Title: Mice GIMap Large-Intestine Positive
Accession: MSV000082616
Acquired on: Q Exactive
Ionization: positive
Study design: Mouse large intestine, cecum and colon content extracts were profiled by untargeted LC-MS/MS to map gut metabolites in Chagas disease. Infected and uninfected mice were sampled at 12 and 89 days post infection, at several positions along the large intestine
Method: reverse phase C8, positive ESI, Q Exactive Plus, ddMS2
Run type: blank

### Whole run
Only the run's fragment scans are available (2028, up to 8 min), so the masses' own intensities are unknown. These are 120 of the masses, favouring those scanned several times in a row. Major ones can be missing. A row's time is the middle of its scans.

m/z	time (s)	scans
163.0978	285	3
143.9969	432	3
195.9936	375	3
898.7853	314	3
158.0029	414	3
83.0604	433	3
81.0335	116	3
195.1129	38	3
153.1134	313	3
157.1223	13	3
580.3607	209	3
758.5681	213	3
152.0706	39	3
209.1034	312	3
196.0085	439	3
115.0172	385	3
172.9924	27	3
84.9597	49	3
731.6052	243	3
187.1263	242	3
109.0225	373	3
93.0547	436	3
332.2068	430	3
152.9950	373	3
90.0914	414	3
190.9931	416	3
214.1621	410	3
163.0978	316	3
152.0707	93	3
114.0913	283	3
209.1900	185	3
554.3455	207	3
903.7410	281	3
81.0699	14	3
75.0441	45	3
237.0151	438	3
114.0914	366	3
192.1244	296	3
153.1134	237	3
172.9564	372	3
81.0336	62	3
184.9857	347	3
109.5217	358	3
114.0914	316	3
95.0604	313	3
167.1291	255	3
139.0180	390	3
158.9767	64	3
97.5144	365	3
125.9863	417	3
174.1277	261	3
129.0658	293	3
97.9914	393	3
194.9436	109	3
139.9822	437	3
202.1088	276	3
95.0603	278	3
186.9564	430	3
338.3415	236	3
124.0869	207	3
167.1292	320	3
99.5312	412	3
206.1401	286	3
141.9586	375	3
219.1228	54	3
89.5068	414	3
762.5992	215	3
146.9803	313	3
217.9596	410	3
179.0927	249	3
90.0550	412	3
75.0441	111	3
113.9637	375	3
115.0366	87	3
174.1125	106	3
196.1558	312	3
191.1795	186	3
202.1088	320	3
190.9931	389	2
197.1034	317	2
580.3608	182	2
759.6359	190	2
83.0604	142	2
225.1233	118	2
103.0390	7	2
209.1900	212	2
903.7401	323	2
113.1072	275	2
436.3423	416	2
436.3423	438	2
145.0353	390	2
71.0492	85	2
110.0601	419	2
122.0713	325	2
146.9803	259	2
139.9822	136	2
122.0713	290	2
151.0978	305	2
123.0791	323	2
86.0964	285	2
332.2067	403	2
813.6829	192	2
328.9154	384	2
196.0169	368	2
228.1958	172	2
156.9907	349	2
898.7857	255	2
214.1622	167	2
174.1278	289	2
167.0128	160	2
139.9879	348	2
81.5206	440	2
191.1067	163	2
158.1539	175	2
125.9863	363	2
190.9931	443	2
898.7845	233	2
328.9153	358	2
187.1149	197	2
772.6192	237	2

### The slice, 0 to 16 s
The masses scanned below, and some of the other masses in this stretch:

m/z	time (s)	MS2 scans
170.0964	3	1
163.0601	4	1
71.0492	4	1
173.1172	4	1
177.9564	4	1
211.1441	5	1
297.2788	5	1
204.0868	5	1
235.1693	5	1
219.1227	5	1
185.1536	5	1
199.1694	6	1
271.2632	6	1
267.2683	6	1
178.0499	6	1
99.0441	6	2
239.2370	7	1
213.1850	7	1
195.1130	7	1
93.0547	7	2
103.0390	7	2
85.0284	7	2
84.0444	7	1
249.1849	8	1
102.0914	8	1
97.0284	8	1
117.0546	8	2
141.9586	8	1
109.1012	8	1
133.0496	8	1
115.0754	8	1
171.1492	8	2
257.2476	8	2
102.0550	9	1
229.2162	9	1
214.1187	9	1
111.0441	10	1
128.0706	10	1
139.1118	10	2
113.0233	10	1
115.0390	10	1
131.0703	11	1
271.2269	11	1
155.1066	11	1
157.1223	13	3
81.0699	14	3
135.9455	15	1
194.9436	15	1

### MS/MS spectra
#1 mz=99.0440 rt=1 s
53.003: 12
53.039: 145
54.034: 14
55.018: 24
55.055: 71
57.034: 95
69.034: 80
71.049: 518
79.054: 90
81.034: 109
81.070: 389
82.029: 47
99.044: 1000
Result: The ion is C5H7O2+.
Peaks: 53.039: C4H5+ loss of CH2O2; 55.018: C3H3O+ loss of C2H4O; 55.055: C4H7+ loss of CO2; 57.034: C3H5O+ loss of C2H2O; 69.034: C4H5O+ loss of CH2O; 71.049: C4H7O+ loss of CO; 81.034: C5H5O+ loss of H2O; 99.044: C5H7O2+ (precursor)

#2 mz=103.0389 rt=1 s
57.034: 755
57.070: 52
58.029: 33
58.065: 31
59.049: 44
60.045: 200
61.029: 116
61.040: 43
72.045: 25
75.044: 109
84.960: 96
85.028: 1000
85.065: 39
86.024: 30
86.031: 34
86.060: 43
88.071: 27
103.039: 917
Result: Ion formula probably C4H7O3+.
Peaks: 57.034: C3H5O+ loss of CH2O2; 59.049: C3H7O+ loss of CO2; 61.029: C2H5O2+ loss of C2H2O; 75.044: C3H7O2+ loss of CO; 85.028: C4H5O2+ loss of H2O; 103.039: C4H7O3+ (precursor)

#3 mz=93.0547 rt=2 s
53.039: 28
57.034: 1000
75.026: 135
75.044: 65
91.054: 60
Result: Ion formula probably C3H9O3+.
Peaks: 57.034: C3H5O+ loss of 2 H2O; 75.044: C3H7O2+ loss of H2O
Ranked candidates for C3H8O3 [M+H]+: 42% Glycerol, OCC(O)CO; 10% propane-1,1,2-triol, CC(O)C(O)O; 48% none of these

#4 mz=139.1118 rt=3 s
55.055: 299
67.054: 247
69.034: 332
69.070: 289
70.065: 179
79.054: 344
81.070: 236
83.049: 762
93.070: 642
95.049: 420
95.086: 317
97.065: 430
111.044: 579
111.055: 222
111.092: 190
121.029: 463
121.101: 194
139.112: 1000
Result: Neutral losses: H2O to 121.101, C3H6 to 97.065, C2H6O to 93.070, C4H8 to 83.049. Small ions: 121.101 C9H13+, 111.092 C6H11N2+, 97.065 C6H9O+, 95.086 C7H11+, 95.049 C6H7O+, 93.070 C7H9+, 83.049 C5H7O+, 81.070 C6H9+, 79.054 C6H7+, 70.065 C4H8N+, 69.070 C5H9+, 69.034 C4H5O+, 67.054 C5H7+, 55.055 C4H7+.

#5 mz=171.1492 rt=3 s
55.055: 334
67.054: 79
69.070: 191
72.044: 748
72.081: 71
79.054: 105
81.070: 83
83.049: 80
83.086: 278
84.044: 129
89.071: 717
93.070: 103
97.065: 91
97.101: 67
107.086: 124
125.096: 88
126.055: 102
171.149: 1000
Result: Likely formula C9H18N2O ([M+H]+, ion C9H19N2O+).
Peaks: 55.055: C4H7+; 67.054: C5H7+; 69.070: C5H9+; 72.044: C3H6NO+ loss of C6H13N; 72.081: C4H10N+ loss of C5H9NO; 79.054: C6H7+; 81.070: C6H9+ loss of C3H10N2O; 83.049: C5H7O+ loss of C4H12N2; 83.086: C6H11+ loss of C3H8N2O; 84.044: C4H6NO+ loss of C5H13N; 89.071: C3H9N2O+ loss of C6H10; 93.070: C7H9+; 97.065: C6H9O+ loss of C3H10N2; 97.101: C7H13+ loss of C2H6N2O; 107.086: C8H11+; 125.096: C8H13O+ loss of CH6N2; 171.149: C9H19N2O+ (precursor)
Ranked candidates for C9H18N2O [M+H]+: 16% 3-Cyclohexyl-1,1-dimethylurea, CN(C)C(=O)NC1CCCCC1; 5% [(E)-hex-2-enyl] N,N-dimethylcarbamimidate, CCCC=CCOC(=N)N(C)C; 79% none of these

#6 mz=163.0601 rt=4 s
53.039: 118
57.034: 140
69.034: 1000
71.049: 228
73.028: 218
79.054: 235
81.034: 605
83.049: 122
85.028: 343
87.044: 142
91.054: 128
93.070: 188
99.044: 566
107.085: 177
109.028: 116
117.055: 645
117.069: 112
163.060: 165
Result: The ion is C6H11O5+.
Peaks: 53.039: C4H5+; 57.034: C3H5O+; 69.034: C4H5O+ loss of C2H6O4; 71.049: C4H7O+ loss of C2H4O4; 73.028: C3H5O2+ loss of C3H6O3; 81.034: C5H5O+; 83.049: C5H7O+ loss of CH4O4; 85.028: C4H5O2+ loss of C2H6O3; 87.044: C4H7O2+ loss of C2H4O3; 99.044: C5H7O2+ loss of CH2O2 + H2O; 109.028: C6H5O2+ loss of 3 H2O; 117.055: C5H9O3+ loss of CH2O2; 163.060: C6H11O5+ (precursor)

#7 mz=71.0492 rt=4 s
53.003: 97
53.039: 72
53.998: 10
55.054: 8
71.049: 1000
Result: Likely formula C4H6O ([M+H]+, ion C4H7O+).

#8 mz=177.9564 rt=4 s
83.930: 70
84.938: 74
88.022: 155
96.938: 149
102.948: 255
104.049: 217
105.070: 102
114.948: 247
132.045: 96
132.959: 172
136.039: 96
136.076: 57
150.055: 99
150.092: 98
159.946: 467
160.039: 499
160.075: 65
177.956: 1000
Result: Probably not a sample metabolite as such: iron adduct ion, FeC3H6O5+.

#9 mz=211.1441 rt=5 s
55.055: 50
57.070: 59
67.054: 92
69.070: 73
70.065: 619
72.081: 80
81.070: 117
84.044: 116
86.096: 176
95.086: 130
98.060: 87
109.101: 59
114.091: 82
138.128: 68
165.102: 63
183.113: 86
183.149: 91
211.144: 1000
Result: Likely formula C11H18N2O2 ([M+H]+, ion C11H19N2O2+).
Peaks: 55.055: C4H7+; 57.070: C4H9+; 67.054: C5H7+; 69.070: C5H9+; 70.065: C4H8N+; 72.081: C4H10N+; 81.070: C6H9+; 84.044: C4H6NO+; 86.096: C5H12N+; 95.086: C7H11+; 98.060: C5H8NO+; 109.101: C8H13+; 114.091: C6H12NO+ loss of C5H7NO; 138.128: C9H16N+ loss of C2H3NO2; 165.102: C9H13N2O+ loss of C2H6O; 183.113: C9H15N2O2+ loss of C2H4; 183.149: C10H19N2O+ loss of CO; 211.144: C11H19N2O2+ (precursor)
Ranked candidates for C11H18N2O2 [M+H]+: 46% Cyclo(proline-leucine), CC(C)CC1NC(=O)C2CCCN2C1=O; 54% none of these

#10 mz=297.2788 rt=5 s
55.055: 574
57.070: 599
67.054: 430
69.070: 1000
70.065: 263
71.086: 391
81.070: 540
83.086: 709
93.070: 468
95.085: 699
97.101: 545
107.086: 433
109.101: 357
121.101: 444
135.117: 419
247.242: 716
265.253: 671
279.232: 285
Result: Best formula C19H36O2 as [M+H]+; not identified further.
Peaks: 55.055: C4H7+; 57.070: C4H9+; 67.054: C5H7+; 69.070: C5H9+; 71.086: C5H11+; 81.070: C6H9+; 83.086: C6H11+; 93.070: C7H9+; 95.085: C7H11+; 97.101: C7H13+; 107.086: C8H11+; 109.101: C8H13+; 121.101: C9H13+; 135.117: C10H15+; 247.242: C18H31+; 265.253: C18H33O+ loss of CH4O

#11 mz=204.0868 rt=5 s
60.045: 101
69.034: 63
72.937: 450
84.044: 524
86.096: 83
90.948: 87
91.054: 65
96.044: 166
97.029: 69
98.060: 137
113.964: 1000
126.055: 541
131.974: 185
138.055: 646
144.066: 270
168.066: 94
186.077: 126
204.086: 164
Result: The ion is C8H14NO5+. Likely class: Organooxygen compounds.
Peaks: 60.045: C2H6NO+; 69.034: C4H5O+; 84.044: C4H6NO+; 86.096: C5H12N+; 91.054: C7H7+; 96.044: C5H6NO+; 97.029: C5H5O2+; 98.060: C5H8NO+; 126.055: C6H8NO2+ loss of C2H6O3; 138.055: C7H8NO2+; 144.066: C6H10NO3+ loss of C2H4O2; 168.066: C8H10NO3+ loss of 2 H2O; 186.077: C8H12NO4+ loss of H2O; 204.086: C8H14NO5+ (precursor)

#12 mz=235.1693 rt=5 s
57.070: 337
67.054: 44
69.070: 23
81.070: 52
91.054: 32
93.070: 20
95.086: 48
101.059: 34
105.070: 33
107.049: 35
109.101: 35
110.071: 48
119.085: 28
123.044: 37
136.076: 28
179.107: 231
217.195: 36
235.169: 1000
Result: The ion is C15H23O2+. This scan alone may not settle the call.
Peaks: 57.070: C4H9+; 67.054: C5H7+; 69.070: C5H9+; 81.070: C6H9+; 91.054: C7H7+; 93.070: C7H9+; 95.086: C7H11+; 101.059: C5H9O2+; 105.070: C8H9+; 107.049: C7H7O+; 109.101: C8H13+; 119.085: C9H11+; 123.044: C7H7O2+; 179.107: C11H15O2+ loss of C4H8; 235.169: C15H23O2+ (precursor)

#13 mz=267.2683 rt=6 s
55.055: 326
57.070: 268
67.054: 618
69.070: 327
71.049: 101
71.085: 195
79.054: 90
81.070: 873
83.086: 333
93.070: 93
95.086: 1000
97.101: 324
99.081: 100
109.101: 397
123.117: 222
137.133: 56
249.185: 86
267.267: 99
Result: The ion is C18H35O+. Likely class: Fatty Acyls.
Peaks: 55.055: C4H7+; 57.070: C4H9+; 67.054: C5H7+; 69.070: C5H9+; 71.049: C4H7O+; 71.085: C5H11+; 79.054: C6H7+; 81.070: C6H9+; 83.086: C6H11+; 93.070: C7H9+; 95.086: C7H11+; 97.101: C7H13+; 99.081: C6H11O+; 109.101: C8H13+; 123.117: C9H15+; 137.133: C10H17+; 267.267: C18H35O+ (precursor)

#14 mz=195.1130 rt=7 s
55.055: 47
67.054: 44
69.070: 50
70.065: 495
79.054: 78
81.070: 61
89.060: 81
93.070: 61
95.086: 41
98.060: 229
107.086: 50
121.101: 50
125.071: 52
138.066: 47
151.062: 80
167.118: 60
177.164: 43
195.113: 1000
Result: The ion is C10H15N2O2+.
Peaks: 55.055: C4H7+; 67.054: C5H7+; 69.070: C5H9+; 70.065: C4H8N+; 79.054: C6H7+; 81.070: C6H9+; 93.070: C7H9+; 95.086: C7H11+; 98.060: C5H8NO+ loss of C5H7NO; 107.086: C8H11+ loss of C2H4N2O2; 121.101: C9H13+ loss of CH2N2O2; 125.071: C6H9N2O+ loss of C4H6O; 167.118: C9H15N2O+ loss of CO; 195.113: C10H15N2O2+ (precursor)
Ranked candidates for C10H14N2O2 [M+H]+: 44% O=C1C2CCCN2C(=O)C2CCCN12; 12% C=CCC1NC(=O)C2CCCN2C1=O; 4% 3,6-bis(prop-2-enyl)piperazine-2,5-dione, C=CCC1NC(=O)C(CC=C)NC1=O; 40% none of these

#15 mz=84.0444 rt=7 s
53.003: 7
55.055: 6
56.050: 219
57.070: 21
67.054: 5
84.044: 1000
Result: Likely formula C4H5NO ([M+H]+, ion C4H6NO+).
Peaks: 56.050: C3H6N+ loss of CO; 84.044: C4H6NO+ (precursor)

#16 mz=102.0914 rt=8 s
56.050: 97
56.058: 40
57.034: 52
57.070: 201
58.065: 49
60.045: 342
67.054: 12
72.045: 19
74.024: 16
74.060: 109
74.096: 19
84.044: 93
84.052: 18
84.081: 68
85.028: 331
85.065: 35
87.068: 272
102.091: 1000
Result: The ion is C5H12NO+.
Peaks: 56.050: C3H6N+ loss of C2H6O; 57.034: C3H5O+ loss of C2H7N; 57.070: C4H9+ loss of CH3NO; 58.065: C3H8N+ loss of C2H4O; 60.045: C2H6NO+ loss of C3H6; 72.045: C3H6NO+ loss of C2H6; 74.060: C3H8NO+ loss of C2H4; 74.096: C4H12N+ loss of CO; 84.081: C5H10N+ loss of H2O; 85.065: C5H9O+ loss of NH3; 102.091: C5H12NO+ (precursor)

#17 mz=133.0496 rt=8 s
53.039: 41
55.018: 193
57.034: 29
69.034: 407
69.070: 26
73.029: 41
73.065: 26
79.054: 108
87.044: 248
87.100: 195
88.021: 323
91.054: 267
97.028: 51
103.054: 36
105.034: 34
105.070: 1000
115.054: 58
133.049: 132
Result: Ion formula probably C5H9O4+.

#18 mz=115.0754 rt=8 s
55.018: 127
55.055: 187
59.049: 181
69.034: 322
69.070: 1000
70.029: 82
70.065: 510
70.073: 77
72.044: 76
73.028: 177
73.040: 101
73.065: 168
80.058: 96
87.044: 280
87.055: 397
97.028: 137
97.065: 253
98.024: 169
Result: Neutral losses: H2O to 97.065, C2H4 to 87.044, CH2O2 to 69.070, C2H6O to 69.034. Small ions: 97.065 C6H9O+, 87.055 C3H7N2O+, 87.044 C4H7O2+, 73.065 C4H9O+, 73.040 C2H5N2O+, 73.028 C3H5O2+, 72.044 C3H6NO+, 70.065 C4H8N+, 70.029 C3H4NO+, 69.070 C5H9+, 69.034 C4H5O+, 59.049 C3H7O+, 55.055 C4H7+, 55.018 C3H3O+.

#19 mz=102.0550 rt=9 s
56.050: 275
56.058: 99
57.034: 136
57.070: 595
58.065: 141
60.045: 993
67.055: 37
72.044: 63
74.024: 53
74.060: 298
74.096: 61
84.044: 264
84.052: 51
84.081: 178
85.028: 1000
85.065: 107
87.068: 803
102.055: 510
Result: The ion is C4H8NO2+.
Peaks: 56.050: C3H6N+ loss of CH2O2; 57.034: C3H5O+ loss of CH3NO; 58.065: C3H8N+ loss of CO2; 60.045: C2H6NO+ loss of C2H2O; 72.044: C3H6NO+ loss of CH2O; 74.024: C2H4NO2+ loss of C2H4; 74.060: C3H8NO+ loss of CO; 84.044: C4H6NO+ loss of H2O; 85.028: C4H5O2+ loss of NH3; 102.055: C4H8NO2+ (precursor)

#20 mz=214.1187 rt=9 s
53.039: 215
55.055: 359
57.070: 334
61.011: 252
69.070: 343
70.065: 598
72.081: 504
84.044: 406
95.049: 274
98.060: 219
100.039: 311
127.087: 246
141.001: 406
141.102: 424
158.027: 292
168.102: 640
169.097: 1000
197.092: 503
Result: The ion is C9H16N3O3+.
Peaks: 53.039: C4H5+; 55.055: C4H7+; 57.070: C4H9+; 69.070: C5H9+; 70.065: C4H8N+; 72.081: C4H10N+; 84.044: C4H6NO+; 95.049: C6H7O+; 98.060: C5H8NO+; 100.039: C4H6NO2+; 127.087: C6H11N2O+ loss of C3H5NO2; 141.102: C7H13N2O+ loss of C2H3NO2; 169.097: C8H13N2O2+ loss of CH3NO; 197.092: C9H13N2O3+ loss of NH3

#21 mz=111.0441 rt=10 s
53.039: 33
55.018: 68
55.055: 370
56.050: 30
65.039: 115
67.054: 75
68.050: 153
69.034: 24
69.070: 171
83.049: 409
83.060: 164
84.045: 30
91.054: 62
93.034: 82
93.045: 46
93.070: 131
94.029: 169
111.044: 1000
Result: Likely formula C6H6O2 ([M+H]+, ion C6H7O2+).
Peaks: 53.039: C4H5+ loss of C2H2O2; 55.018: C3H3O+ loss of C3H4O; 55.055: C4H7+ loss of C2O2; 65.039: C5H5+ loss of CH2O2; 67.054: C5H7+ loss of CO2; 69.034: C4H5O+ loss of C2H2O; 83.049: C5H7O+ loss of CO; 93.034: C6H5O+ loss of H2O; 111.044: C6H7O2+ (precursor)
Ranked candidates: 19% Hydroquinone, Oc1ccc(O)cc1 as [M+H]+; 4% 6-hydroxyhex-4-ynoic acid, O=C(O)CCC#CCO as [M+H-H2O]+; 77% none of these

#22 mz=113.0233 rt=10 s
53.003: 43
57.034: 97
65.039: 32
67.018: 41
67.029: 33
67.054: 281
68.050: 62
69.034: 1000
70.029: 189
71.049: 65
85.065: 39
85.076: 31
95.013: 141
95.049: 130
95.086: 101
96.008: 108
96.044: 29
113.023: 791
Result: [M+H]+ of C5H4O3; a weak lead is 3-Furoic acid, O=C(O)c1ccoc1 or something close to it.
Peaks: 53.003: C3HO+ loss of C2H4O2; 57.034: C3H5O+ loss of C2O2; 67.018: C4H3O+ loss of CH2O2; 69.034: C4H5O+ loss of CO2; 95.013: C5H3O2+ loss of H2O; 113.023: C5H5O3+ (precursor)
Ranked candidates for C5H4O3 [M+H]+: 44% 3-Furoic acid, O=C(O)c1ccoc1; 5% 5-hydroxypyran-2-one, O=c1ccc(O)co1; 3% 6-hydroxypyran-2-one, O=c1cccc(O)o1; 48% none of these

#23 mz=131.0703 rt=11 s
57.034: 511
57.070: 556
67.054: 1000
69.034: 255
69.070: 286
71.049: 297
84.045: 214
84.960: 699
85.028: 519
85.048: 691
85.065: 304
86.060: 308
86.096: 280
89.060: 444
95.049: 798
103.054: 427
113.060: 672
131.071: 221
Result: Neutral losses: H2O to 113.060, 2 H2O to 95.049, CH2O2 + H2O to 67.054, C2H2O3 to 57.070. Small ions: 113.060 C6H9O2+, 89.060 C4H9O2+, 86.060 C4H8NO+, 85.065 C5H9O+, 85.028 C4H5O2+, 84.045 C4H6NO+, 71.049 C4H7O+, 69.070 C5H9+, 69.034 C4H5O+, 67.054 C5H7+, 57.070 C4H9+, 57.034 C3H5O+.

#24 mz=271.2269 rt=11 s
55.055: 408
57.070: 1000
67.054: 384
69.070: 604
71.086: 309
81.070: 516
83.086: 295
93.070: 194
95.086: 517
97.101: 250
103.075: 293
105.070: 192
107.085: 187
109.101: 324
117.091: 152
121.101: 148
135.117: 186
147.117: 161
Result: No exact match. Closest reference: MG 12:0 ([M+H-H2O]+ 257.2111), shifted by +14.0157 (+CH2). Ion formula C16H31O3+. The link is tentative.
Peaks: 55.055: C4H7+; 57.070: C4H9+; 67.054: C5H7+; 69.070: C5H9+; 71.086: C5H11+; 81.070: C6H9+; 83.086: C6H11+; 93.070: C7H9+; 95.086: C7H11+; 97.101: C7H13+; 103.075: C5H11O2+; 105.070: C8H9+; 107.085: C8H11+; 109.101: C8H13+; 117.091: C6H13O2+; 121.101: C9H13+; 135.117: C10H15+; 147.117: C11H15+

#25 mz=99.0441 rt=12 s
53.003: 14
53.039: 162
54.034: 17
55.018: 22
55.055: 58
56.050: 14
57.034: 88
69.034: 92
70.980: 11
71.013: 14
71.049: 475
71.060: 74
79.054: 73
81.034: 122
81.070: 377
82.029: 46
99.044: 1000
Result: Likely formula C5H6O2 ([M+H]+, ion C5H7O2+).
Peaks: 53.039: C4H5+ loss of CH2O2; 55.018: C3H3O+ loss of C2H4O; 55.055: C4H7+ loss of CO2; 57.034: C3H5O+ loss of C2H2O; 69.034: C4H5O+ loss of CH2O; 71.049: C4H7O+ loss of CO; 81.034: C5H5O+ loss of H2O; 99.044: C5H7O2+ (precursor)
Ranked candidates for C5H6O2 [M+H]+: 4% 3,3-dimethylcyclopropane-1,2-dione, CC1(C)C(=O)C1=O; 4% 1-(3-methyloxiren-2-yl)ethanone, CC(=O)C1=C(C)O1; 4% CC1C=CC(=O)O1; 88% none of these

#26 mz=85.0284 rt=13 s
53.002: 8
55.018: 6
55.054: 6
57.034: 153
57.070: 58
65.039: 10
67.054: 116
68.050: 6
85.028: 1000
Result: Likely formula C4H4O2 ([M+H]+, ion C4H5O2+).

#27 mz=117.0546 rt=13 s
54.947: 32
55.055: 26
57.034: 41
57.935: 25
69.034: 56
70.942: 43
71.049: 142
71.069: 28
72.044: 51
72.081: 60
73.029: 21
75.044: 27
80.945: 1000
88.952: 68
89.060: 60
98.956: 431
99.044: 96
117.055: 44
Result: The ion is C5H9O3+.

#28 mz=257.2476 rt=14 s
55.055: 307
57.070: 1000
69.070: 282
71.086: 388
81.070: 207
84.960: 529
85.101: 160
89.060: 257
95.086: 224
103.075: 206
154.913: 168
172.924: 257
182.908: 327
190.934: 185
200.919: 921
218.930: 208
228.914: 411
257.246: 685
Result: Small ions: 103.075 C5H11O2+, 89.060 C4H9O2+, 85.101 C6H13+, 71.086 C5H11+, 69.070 C5H9+, 57.070 C4H9+, 55.055 C4H7+.

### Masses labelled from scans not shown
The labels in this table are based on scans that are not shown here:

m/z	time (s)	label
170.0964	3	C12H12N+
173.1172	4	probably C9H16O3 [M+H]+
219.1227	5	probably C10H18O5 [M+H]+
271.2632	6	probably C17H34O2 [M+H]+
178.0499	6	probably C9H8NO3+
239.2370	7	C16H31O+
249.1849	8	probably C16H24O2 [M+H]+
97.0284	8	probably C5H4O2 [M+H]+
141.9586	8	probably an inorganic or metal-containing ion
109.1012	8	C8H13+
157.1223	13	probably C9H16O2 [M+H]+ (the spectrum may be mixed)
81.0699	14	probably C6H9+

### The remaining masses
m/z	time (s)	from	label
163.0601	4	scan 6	C6H11O5+
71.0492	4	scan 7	probably C4H6O [M+H]+
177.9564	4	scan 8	probably an iron adduct ion
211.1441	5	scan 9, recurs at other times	probably C11H18N2O2 [M+H]+ (perhaps background, or a peak's tail)
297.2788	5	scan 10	probably C19H36O2 [M+H]+
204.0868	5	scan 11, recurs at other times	C8H14NO5+ (perhaps background, or a peak's tail)
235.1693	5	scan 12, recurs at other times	probably C15H23O2+ (perhaps background, or a peak's tail)
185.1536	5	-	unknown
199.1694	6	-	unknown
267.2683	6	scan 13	C18H35O+
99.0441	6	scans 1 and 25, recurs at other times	probably C5H6O2 [M+H]+ (perhaps background, or a peak's tail)
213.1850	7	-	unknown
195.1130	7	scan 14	C10H15N2O2+
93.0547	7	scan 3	tentatively C3H9O3+
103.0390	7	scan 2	tentatively C4H7O3+
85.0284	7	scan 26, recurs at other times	probably C4H4O2 [M+H]+ (perhaps background, or a peak's tail)
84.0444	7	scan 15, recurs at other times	probably C4H5NO [M+H]+ (perhaps background, or a peak's tail)
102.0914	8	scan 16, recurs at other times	C5H12NO+ (perhaps background, or a peak's tail)
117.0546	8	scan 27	probably C5H9O3+
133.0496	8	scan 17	tentatively C5H9O4+
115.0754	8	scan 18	unknown
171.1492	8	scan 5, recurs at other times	probably C9H18N2O [M+H]+ (perhaps background, or a peak's tail)
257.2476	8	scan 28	unknown
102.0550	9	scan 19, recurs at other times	C4H8NO2+ (perhaps background, or a peak's tail)
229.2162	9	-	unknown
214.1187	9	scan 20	C9H16N3O3+
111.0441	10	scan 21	probably C6H6O2 [M+H]+
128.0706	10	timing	probably [M+NH4]+ of the molecule that gives 111.0441 (C6H6O2)
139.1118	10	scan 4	unknown
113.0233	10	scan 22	tentatively 3-Furoic acid or an isomer, C5H4O3 [M+H]+
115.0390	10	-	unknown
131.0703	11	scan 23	unknown
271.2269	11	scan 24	C16H31O3+
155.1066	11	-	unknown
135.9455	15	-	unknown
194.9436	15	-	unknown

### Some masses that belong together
- At 10 s, 2 masses probably come from one molecule, C6H6O2: 111.0441 [M+H]+ and 128.0706 [M+NH4]+.